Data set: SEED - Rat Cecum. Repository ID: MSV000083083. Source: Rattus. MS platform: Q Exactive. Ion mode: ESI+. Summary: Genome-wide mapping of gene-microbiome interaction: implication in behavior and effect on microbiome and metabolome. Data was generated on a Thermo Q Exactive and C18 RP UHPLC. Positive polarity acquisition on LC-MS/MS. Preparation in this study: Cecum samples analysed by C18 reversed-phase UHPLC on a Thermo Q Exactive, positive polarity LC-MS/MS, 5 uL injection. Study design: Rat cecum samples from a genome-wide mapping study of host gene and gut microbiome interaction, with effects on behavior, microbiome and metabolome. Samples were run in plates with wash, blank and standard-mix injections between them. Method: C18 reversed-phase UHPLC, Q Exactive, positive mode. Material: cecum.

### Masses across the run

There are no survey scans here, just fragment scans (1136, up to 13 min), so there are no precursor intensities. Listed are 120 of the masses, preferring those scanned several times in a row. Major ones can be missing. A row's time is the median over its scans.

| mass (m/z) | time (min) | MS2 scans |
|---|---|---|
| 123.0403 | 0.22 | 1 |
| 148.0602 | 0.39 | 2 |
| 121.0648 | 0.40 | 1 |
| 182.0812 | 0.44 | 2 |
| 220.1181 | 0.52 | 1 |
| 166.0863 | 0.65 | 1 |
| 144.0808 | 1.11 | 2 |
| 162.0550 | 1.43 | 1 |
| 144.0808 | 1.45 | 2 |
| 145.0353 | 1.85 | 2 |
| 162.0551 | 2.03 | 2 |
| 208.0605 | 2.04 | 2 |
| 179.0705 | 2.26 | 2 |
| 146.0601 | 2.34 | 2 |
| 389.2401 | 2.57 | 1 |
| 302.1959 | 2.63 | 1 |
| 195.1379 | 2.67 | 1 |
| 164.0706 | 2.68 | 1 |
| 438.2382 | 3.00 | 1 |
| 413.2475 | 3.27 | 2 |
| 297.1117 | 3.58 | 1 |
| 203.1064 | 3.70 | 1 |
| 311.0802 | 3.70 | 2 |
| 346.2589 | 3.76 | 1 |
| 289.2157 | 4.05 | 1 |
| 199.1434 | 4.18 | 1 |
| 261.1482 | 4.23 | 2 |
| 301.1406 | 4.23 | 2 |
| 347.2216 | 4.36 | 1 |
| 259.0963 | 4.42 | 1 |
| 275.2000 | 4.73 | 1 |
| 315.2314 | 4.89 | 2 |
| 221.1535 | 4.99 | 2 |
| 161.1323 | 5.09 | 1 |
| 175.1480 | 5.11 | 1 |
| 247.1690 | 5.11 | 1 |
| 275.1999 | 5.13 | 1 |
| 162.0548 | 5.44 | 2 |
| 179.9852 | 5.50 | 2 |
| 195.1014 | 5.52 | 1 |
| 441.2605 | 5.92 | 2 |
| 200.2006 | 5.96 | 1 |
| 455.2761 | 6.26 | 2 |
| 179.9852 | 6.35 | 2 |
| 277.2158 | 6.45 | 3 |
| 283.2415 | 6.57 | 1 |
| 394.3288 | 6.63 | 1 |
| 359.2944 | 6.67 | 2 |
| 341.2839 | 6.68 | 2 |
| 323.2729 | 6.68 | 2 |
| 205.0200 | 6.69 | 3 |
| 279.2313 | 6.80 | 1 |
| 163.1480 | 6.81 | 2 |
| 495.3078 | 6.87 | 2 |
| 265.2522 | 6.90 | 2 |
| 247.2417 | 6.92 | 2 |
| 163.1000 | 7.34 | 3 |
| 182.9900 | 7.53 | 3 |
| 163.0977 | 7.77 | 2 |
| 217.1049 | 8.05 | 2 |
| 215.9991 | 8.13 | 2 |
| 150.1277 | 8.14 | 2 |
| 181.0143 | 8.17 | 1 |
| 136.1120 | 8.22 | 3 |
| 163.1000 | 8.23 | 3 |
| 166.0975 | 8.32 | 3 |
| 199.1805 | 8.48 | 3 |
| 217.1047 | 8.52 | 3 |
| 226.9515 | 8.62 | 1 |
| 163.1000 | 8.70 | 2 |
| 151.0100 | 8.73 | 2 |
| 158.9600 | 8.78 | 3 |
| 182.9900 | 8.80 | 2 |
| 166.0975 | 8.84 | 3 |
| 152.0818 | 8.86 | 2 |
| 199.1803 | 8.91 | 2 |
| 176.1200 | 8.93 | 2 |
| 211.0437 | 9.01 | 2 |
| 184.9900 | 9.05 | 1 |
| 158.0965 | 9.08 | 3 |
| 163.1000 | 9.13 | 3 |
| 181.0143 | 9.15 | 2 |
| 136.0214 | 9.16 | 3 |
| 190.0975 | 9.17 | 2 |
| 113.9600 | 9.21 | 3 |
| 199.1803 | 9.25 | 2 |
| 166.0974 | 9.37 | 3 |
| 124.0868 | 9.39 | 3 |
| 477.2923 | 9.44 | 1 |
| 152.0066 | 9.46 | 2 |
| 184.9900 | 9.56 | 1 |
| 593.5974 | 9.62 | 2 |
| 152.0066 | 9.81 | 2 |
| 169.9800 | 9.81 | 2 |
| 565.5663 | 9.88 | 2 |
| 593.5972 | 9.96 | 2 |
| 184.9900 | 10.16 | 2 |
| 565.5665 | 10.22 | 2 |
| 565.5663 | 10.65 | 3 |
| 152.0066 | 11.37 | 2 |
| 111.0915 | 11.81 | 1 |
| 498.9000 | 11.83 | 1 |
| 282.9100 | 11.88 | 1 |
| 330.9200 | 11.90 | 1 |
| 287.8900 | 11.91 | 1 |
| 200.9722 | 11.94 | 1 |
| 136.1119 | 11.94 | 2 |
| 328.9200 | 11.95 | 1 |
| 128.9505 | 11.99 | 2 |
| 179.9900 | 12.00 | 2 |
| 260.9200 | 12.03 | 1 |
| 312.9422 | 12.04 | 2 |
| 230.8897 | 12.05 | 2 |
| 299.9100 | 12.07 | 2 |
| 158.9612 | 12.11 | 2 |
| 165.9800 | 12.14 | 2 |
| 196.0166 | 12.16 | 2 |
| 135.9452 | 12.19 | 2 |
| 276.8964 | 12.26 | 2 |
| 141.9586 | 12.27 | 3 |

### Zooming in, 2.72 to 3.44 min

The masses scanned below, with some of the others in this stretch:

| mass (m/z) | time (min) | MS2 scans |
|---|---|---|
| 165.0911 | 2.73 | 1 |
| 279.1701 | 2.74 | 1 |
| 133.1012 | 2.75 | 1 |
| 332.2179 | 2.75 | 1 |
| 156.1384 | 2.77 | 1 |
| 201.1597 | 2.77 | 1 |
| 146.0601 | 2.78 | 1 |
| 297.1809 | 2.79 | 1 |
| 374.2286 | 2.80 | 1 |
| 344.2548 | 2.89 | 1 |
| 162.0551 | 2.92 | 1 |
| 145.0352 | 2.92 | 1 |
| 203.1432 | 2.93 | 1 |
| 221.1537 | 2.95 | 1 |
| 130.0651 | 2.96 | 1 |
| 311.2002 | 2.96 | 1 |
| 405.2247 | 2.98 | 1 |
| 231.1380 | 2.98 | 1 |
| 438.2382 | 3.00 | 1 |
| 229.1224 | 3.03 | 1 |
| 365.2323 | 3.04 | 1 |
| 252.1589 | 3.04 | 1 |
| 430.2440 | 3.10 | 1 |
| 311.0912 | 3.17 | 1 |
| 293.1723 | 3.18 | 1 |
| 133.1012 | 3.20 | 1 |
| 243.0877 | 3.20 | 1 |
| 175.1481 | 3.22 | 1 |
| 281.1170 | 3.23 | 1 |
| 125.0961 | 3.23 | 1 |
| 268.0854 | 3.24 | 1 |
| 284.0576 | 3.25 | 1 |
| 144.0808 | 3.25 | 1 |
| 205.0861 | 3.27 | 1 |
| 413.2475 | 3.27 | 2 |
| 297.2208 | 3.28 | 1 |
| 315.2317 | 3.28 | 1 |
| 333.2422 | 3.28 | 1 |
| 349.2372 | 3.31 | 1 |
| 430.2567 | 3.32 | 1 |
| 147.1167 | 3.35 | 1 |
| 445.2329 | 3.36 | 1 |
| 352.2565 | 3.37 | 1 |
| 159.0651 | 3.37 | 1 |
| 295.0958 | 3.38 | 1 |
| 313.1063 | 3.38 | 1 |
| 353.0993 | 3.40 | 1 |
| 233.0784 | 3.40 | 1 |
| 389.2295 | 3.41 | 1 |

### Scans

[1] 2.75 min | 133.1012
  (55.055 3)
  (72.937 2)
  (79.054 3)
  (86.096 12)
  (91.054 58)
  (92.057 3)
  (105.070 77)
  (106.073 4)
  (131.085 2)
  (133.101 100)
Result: Level 4: C10H13+.
Annotated peaks: 91.054 C7H7+ (loss of C3H6); 105.070 C8H9+ (loss of C2H4); 133.101 C10H13+ (precursor)

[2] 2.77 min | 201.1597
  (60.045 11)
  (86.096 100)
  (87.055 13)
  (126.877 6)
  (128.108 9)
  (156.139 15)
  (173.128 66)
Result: The ion is C10H21N2O2+. Confidence 0.98.
Annotated peaks: 60.045 C2H6NO+; 86.096 C5H12N+; 87.055 C3H7N2O+; 156.139 C9H18NO+ (loss of CH3NO); 173.128 C8H17N2O2+ (loss of C2H4)

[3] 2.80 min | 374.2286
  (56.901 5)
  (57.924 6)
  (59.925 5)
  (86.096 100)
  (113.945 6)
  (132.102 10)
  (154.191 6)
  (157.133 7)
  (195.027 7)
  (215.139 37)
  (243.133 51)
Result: C17H32N3O6+; most likely C17H31N3O6 as [M+H]+. No structure assigned. Confidence 0.93.
Annotated peaks: 86.096 C5H12N+; 132.102 C6H14NO2+; 157.133 C8H17N2O+; 215.139 C10H19N2O3+; 243.133 C11H19N2O4+

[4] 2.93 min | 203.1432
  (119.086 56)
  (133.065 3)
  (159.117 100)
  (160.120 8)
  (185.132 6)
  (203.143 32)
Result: The ion is C14H19O+. May be an in-source fragment. Confidence 0.99.
Annotated peaks: 119.086 C9H11+ (loss of C5H8O); 159.117 C12H15+ (loss of C2H4O); 185.132 C14H17+ (loss of H2O); 203.143 C14H19O+ (precursor)

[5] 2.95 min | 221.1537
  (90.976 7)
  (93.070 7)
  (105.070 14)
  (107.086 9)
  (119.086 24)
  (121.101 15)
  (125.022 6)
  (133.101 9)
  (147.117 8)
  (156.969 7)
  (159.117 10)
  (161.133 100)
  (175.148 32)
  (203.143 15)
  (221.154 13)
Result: C14H21O2+; most likely C14H20O2 as [M+H]+. No structure assigned. Confidence 0.81.
Annotated peaks: 93.070 C7H9+; 105.070 C8H9+; 107.086 C8H11+; 119.086 C9H11+; 121.101 C9H13+; 133.101 C10H13+ (loss of C4H8O2); 147.117 C11H15+ (loss of C3H6O2); 159.117 C12H15+ (loss of C2H6O2); 161.133 C12H17+ (loss of C2H4O2); 175.148 C13H19+ (loss of CH2O2); 203.143 C14H19O+ (loss of H2O); 221.154 C14H21O2+ (precursor)

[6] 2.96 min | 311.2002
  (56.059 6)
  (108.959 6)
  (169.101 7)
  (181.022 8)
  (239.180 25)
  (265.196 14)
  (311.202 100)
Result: The ion is C21H27O2+. Confidence 0.97.
Annotated peaks: 169.101 C13H13+; 239.180 C18H23+ (loss of C3H4O2); 265.196 C20H25+ (loss of CH2O2); 311.202 C21H27O2+ (precursor)
Chance of each structure for C21H26O2 [M+H]+: Cc1ccc(C2OC(=O)C3C=C4C(C)(C)CCCC4(C)C32)cc1 (12%); Cc1ccccc1C1OC(=O)C2C=C3C(C)(C)CCCC3(C)C21 (6%); CC(C)=CCc1cc(CC=CC(=O)O)cc2c1CC(C)(C)C=C2 (6%); other (76%)

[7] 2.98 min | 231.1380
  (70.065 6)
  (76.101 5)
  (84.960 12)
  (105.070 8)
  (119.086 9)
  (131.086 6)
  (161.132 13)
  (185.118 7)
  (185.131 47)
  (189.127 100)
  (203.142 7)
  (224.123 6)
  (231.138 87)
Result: The ion is C15H19O2+. Confidence 1.00.
Annotated peaks: 105.070 C8H9+; 119.086 C9H11+; 131.086 C10H11+; 161.132 C12H17+ (loss of C3H2O2); 185.131 C14H17+ (loss of CH2O2); 189.127 C13H17O+ (loss of C2H2O); 203.142 C14H19O+ (loss of CO); 231.138 C15H19O2+ (precursor)

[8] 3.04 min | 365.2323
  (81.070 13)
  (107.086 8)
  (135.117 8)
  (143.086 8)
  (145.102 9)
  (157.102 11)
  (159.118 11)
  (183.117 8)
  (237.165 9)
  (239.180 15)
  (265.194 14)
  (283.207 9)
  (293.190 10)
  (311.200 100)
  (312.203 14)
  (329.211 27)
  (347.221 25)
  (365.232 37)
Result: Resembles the [M+H]+ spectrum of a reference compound (CC(CCC(=O)O)C1CCC2C3C(=O)C(O)C4CC(O)CCC4(C)C3CCC12C, m/z 407.2792); the precursor differs by -C3H6. So [M+H]+ of C21H32O5. The formula is firmer than the structure.
Annotated peaks: 81.070 C6H9+; 107.086 C8H11+; 135.117 C10H15+; 143.086 C11H11+; 145.102 C11H13+; 157.102 C12H13+; 159.118 C12H15+; 183.117 C14H15+; 239.180 C18H23+; 283.207 C20H27O+; 293.190 C21H25O+; 311.200 C21H27O2+ (loss of 3 H2O); 329.211 C21H29O3+ (loss of 2 H2O); 347.221 C21H31O4+ (loss of H2O); 365.232 C21H33O5+ (precursor)

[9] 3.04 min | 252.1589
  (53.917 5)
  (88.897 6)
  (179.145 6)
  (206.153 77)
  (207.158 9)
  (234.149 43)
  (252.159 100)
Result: C14H22NO3+; most likely C14H21NO3 as [M+H]+. No structure assigned. Confidence 0.92.
Annotated peaks: 206.153 C13H20NO+ (loss of CH2O2); 234.149 C14H20NO2+ (loss of H2O); 252.159 C14H22NO3+ (precursor)
Chance of each structure for C14H21NO3 [M+H]+: CC(C)CC(NCCc1ccc(O)cc1)C(=O)O (10%); 8-(5-hydroxy-6-methyl-2-pyridinyl)octanoic acid, Cc1nc(CCCCCCCC(=O)O)ccc1O (6%); 2-[(2-hydroxy-2-phenylethyl)amino]-4-methylpentanoic acid, CC(C)CC(NCC(O)c1ccccc1)C(=O)O (5%); other (79%)

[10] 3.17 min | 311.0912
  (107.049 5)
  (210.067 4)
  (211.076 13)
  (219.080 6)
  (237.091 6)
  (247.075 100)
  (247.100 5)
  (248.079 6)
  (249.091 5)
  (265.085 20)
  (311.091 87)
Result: C18H15O5+; most likely C18H14O5 as [M+H]+. No structure assigned. Confidence 0.96.
Annotated peaks: 107.049 C7H7O+; 211.076 C14H11O2+; 219.080 C16H11O+ (loss of C2H4O4); 237.091 C16H13O2+ (loss of C2H2O3); 247.075 C17H11O2+ (loss of CH2O2 + H2O); 249.091 C17H13O2+ (loss of CH2O3); 265.085 C17H13O3+ (loss of CH2O2); 311.091 C18H15O5+ (precursor)

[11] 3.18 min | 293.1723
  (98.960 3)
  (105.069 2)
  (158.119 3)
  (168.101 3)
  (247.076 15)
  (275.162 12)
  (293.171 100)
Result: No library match. No confident formula. Neutral losses: H2O to 275.162. Fragments with one fitting formula: 105.069 C8H9+.

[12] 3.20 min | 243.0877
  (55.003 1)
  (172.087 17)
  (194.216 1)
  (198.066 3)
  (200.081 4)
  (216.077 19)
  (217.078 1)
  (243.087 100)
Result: lumichrome, Cc1cc2nc3[nH]c(=O)[nH]c(=O)c3nc2cc1C; C12H10N4O2, [M+H]+. No standard was run. Confidence 0.94. Class: Pteridines and derivatives.
Annotated peaks: 172.087 C10H10N3+ (loss of C2HNO2); 198.066 C11H8N3O+ (loss of CH3NO); 200.081 C11H10N3O+ (loss of HNCO); 216.077 C11H10N3O2+ (loss of HCN); 243.087 C12H11N4O2+ (precursor)
Chance of each structure for C12H10N4O2 [M+H]+: lumichrome, Cc1cc2nc3[nH]c(=O)[nH]c(=O)c3nc2cc1C (94%); other (6%)

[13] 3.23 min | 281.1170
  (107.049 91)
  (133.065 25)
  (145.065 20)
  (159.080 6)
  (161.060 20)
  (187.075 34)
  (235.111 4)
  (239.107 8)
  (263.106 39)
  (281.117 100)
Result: The ion is C18H17O3+. Confidence 1.00.
Annotated peaks: 107.049 C7H7O+; 133.065 C9H9O+; 145.065 C10H9O+; 159.080 C11H11O+; 161.060 C10H9O2+; 187.075 C12H11O2+ (loss of C6H6O); 235.111 C17H15O+ (loss of CH2O2); 239.107 C16H15O2+ (loss of C2H2O); 263.106 C18H15O2+ (loss of H2O); 281.117 C18H17O3+ (precursor)
Chance of each structure: Enterolactone, O=C1OCC(Cc2cccc(O)c2)C1Cc1cccc(O)c1 as [M+H-H2O]+ (24%); O=CC(=Cc1ccc(O)cc1)CC=Cc1ccc(O)cc1 as [M+H]+ (9%); other (67%)

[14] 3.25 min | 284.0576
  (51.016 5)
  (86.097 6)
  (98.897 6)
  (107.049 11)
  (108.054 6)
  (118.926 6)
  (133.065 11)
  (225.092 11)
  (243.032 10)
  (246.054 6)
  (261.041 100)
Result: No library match. No confident formula. Fragments with one fitting formula: 107.049 C7H7O+.

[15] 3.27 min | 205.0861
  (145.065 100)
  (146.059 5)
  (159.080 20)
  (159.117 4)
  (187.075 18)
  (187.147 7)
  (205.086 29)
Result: The ion is C12H13O3+. Confidence 1.00.
Annotated peaks: 145.065 C10H9O+ (loss of C2H4O2); 159.080 C11H11O+ (loss of CH2O2); 187.075 C12H11O2+ (loss of H2O); 205.086 C12H13O3+ (precursor)

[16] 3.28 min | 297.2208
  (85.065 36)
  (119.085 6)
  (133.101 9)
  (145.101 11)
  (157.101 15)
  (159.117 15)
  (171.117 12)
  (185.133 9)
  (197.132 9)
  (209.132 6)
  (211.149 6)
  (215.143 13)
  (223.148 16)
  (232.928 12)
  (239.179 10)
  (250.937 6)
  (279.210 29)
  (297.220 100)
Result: The ion is C21H29O+. Confidence 0.96.
Annotated peaks: 85.065 C5H9O+; 119.085 C9H11+; 133.101 C10H13+; 145.101 C11H13+; 157.101 C12H13+; 159.117 C12H15+; 171.117 C13H15+; 185.133 C14H17+; 197.132 C15H17+; 209.132 C16H17+ (loss of C5H12O); 211.149 C16H19+ (loss of C5H10O); 215.143 C15H19O+ (loss of C6H10); 223.148 C17H19+ (loss of C4H10O); 239.179 C18H23+ (loss of C3H6O); 279.210 C21H27+ (loss of H2O); 297.220 C21H29O+ (precursor)

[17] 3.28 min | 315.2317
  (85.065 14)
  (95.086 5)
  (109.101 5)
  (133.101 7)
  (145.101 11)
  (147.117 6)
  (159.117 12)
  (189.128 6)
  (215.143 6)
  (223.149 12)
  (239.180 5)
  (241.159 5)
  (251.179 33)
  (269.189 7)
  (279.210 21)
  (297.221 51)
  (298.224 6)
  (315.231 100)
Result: The ion is C21H31O2+. Confidence 1.00. Class: Steroids and steroid derivatives.
Annotated peaks: 85.065 C5H9O+; 95.086 C7H11+; 109.101 C8H13+; 133.101 C10H13+; 145.101 C11H13+; 147.117 C11H15+; 159.117 C12H15+; 189.128 C13H17O+; 215.143 C15H19O+; 239.180 C18H23+ (loss of C3H8O2); 241.159 C17H21O+ (loss of C4H10O); 251.179 C19H23+; 269.189 C19H25O+ (loss of C2H6O); 279.210 C21H27+ (loss of 2 H2O); 297.221 C21H29O+ (loss of H2O); 315.231 C21H31O2+ (precursor)

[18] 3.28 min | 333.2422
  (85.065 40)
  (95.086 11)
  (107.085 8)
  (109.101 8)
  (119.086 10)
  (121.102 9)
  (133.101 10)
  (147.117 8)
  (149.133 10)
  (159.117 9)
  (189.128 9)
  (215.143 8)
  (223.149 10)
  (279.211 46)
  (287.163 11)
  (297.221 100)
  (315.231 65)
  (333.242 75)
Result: C21H33O3+; most likely C21H32O3 as [M+H]+. No structure assigned. Confidence 0.92. Class: Steroids and steroid derivatives.
Annotated peaks: 85.065 C5H9O+; 95.086 C7H11+; 107.085 C8H11+; 109.101 C8H13+; 119.086 C9H11+; 121.102 C9H13+; 133.101 C10H13+; 147.117 C11H15+; 149.133 C11H17+; 159.117 C12H15+; 189.128 C13H17O+; 215.143 C15H19O+; 279.211 C21H27+ (loss of 3 H2O); 297.221 C21H29O+ (loss of 2 H2O); 315.231 C21H31O2+ (loss of H2O); 333.242 C21H33O3+ (precursor)
Chance of each structure for C21H32O3 [M+H]+: CC(=O)C1CCC2C3CC(=O)C4CC(O)CCC4(C)C3CCC12C (15%); Alfaxalone, CC(=O)C1CCC2C3CCC4CC(O)CCC4(C)C3C(=O)CC12C (12%); 7alpha-hydroxypregnenolone, CC(=O)C1CCC2C3C(O)C=C4CC(O)CCC4(C)C3CCC12C (6%); CC(=O)C1CCC2C3CC=C4CC(O)C(O)CC4(C)C3CCC12C (3%); other (64%)

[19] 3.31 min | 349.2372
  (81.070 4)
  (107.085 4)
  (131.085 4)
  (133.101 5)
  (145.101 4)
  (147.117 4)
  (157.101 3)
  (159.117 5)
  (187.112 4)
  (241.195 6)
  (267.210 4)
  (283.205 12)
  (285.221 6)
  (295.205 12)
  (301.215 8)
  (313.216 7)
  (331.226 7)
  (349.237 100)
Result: The ion is C21H33O4+. Confidence 1.00.
Annotated peaks: 81.070 C6H9+; 107.085 C8H11+; 131.085 C10H11+; 133.101 C10H13+; 145.101 C11H13+; 147.117 C11H15+; 157.101 C12H13+; 159.117 C12H15+; 187.112 C13H15O+; 241.195 C18H25+; 267.210 C20H27+; 283.205 C20H27O+; 285.221 C20H29O+ (loss of CH2O2 + H2O); 295.205 C21H27O+ (loss of 3 H2O); 301.215 C20H29O2+ (loss of CH4O2); 313.216 C21H29O2+ (loss of 2 H2O); 331.226 C21H31O3+ (loss of H2O); 349.237 C21H33O4+ (precursor)

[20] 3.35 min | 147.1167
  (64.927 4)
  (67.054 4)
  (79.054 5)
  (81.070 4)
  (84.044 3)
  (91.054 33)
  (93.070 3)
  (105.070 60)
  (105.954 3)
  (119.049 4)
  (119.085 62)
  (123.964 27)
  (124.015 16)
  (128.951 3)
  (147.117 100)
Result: The ion is C11H15+. May be an in-source fragment. Confidence 1.00.
Annotated peaks: 67.054 C5H7+ (loss of C6H8); 79.054 C6H7+ (loss of C5H8); 81.070 C6H9+ (loss of C5H6); 91.054 C7H7+ (loss of C4H8); 93.070 C7H9+ (loss of C4H6); 105.070 C8H9+ (loss of C3H6); 119.085 C9H11+ (loss of C2H4); 147.117 C11H15+ (precursor)

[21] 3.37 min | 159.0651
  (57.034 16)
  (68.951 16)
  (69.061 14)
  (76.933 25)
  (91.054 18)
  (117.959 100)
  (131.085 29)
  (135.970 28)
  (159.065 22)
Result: Ion formula probably C7H11O4+. A better scan would help confirm this.

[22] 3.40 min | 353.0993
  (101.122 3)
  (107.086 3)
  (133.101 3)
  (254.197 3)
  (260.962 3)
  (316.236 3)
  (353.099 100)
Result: Ion formula probably C18H18NaO6+. A better scan would help confirm this.

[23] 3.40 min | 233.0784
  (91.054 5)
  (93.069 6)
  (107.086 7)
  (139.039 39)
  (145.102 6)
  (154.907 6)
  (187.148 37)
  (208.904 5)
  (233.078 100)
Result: C11H14NaO4+; most likely C11H14O4 as [M+Na]+. No structure assigned. A better scan would help confirm this. Confidence 0.79.
Annotated peaks: 91.054 C7H7+; 93.069 C7H9+; 107.086 C8H11+; 139.039 C7H7O3+ (loss of C4H7NaO); 233.078 C11H14NaO4+ (precursor)
Chance of each structure for C11H14O4 [M+Na]+: COc1ccc(CCC(=O)O)cc1OC (12%); other (88%)

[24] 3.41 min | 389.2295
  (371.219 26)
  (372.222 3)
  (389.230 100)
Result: Tentatively Arbaprostil, CCCCCC(C)(O)C=CC1C(O)CC(=O)C1CC=CCCCC(=O)O (C21H34O5, [M+Na]+). Confidence 0.65.
Annotated peaks: 371.219 C21H32NaO4+ (loss of H2O); 389.230 C21H34NaO5+ (precursor)
Chance of each structure for C21H34O5 [M+Na]+: Arbaprostil, CCCCCC(C)(O)C=CC1C(O)CC(=O)C1CC=CCCCC(=O)O (65%); Prostaglandin E2 methyl ester, CCCCCC(O)C=CC1C(O)CC(=O)C1CC=CCCCC(=O)OC (4%); CCCCCC(O)C=CC1C(CCCCCCC(=O)O)=C(C=O)CC1O (3%); other (28%)

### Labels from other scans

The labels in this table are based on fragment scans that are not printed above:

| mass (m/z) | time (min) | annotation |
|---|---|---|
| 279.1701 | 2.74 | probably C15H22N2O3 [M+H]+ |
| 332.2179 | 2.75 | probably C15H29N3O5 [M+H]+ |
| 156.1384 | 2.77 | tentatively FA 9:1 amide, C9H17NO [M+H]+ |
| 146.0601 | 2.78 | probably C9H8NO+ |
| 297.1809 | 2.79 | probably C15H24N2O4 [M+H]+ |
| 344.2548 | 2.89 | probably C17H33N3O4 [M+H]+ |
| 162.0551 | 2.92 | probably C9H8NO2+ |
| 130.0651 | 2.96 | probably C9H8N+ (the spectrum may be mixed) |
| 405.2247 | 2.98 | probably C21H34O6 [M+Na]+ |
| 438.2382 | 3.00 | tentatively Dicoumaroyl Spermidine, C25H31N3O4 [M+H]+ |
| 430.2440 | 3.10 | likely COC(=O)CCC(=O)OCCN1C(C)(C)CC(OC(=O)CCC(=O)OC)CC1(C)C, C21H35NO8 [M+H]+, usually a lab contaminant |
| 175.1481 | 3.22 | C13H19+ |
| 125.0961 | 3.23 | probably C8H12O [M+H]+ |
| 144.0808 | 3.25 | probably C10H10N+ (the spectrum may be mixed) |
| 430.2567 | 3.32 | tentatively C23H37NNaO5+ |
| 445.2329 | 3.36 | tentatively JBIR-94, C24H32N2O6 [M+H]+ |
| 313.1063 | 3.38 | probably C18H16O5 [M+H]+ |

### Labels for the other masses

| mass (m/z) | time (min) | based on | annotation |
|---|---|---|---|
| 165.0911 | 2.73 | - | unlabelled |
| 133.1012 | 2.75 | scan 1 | C10H13+ |
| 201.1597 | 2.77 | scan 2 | C10H21N2O2+ |
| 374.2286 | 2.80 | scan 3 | probably C17H31N3O6 [M+H]+ |
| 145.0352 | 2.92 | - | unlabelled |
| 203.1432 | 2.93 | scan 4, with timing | probably [M+H-H2O]+ of the molecule that gives 221.1537 (C14H20O2) |
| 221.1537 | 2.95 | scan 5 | probably C14H20O2 [M+H]+ |
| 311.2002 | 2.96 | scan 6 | C21H27O2+ |
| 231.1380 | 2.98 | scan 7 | C15H19O2+ |
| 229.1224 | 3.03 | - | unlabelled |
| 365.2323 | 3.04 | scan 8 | probably C21H32O5 [M+H]+ |
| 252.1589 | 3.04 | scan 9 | probably C14H21NO3 [M+H]+ |
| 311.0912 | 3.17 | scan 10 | probably C18H14O5 [M+H]+ |
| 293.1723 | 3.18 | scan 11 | unlabelled |
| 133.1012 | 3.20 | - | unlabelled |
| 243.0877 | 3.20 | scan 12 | lumichrome, C12H10N4O2 [M+H]+ |
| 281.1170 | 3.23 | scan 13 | C18H17O3+ |
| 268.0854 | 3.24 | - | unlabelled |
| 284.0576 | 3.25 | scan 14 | unlabelled |
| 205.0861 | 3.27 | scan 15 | C12H13O3+ |
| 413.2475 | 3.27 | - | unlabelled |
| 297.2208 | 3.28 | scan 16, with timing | probably [M+H-2H2O]+ of the molecule that gives 333.2422 (C21H32O3) |
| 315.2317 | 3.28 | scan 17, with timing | probably [M+H-H2O]+ of the molecule that gives 333.2422 (C21H32O3) |
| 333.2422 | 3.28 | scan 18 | probably C21H32O3 [M+H]+ |
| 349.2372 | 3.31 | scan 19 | C21H33O4+ |
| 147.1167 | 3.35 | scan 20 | C11H15+ |
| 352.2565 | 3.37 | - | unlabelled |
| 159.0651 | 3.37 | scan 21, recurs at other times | tentatively C7H11O4+ (perhaps background, or a peak's tail) |
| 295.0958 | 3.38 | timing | probably [M+H-H2O]+ of the molecule that gives 313.1063 (C18H16O5) |
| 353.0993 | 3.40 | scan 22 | tentatively C18H18NaO6+ |
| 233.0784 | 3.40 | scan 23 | probably C11H14O4 [M+Na]+ |
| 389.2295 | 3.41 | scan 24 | tentatively Arbaprostil, C21H34O5 [M+Na]+ |

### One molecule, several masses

- At 2.95 min, 2 masses probably come from one molecule, C14H20O2: 221.1537 [M+H]+ and 203.1432 [M+H-H2O]+.
- At 3.28 min, 3 masses probably come from one molecule, C21H32O3: 333.2422 [M+H]+, 315.2317 [M+H-H2O]+ and 297.2208 [M+H-2H2O]+.
- At 3.38 min, 2 masses probably come from one molecule, C18H16O5: 313.1063 [M+H]+ and 295.0958 [M+H-H2O]+.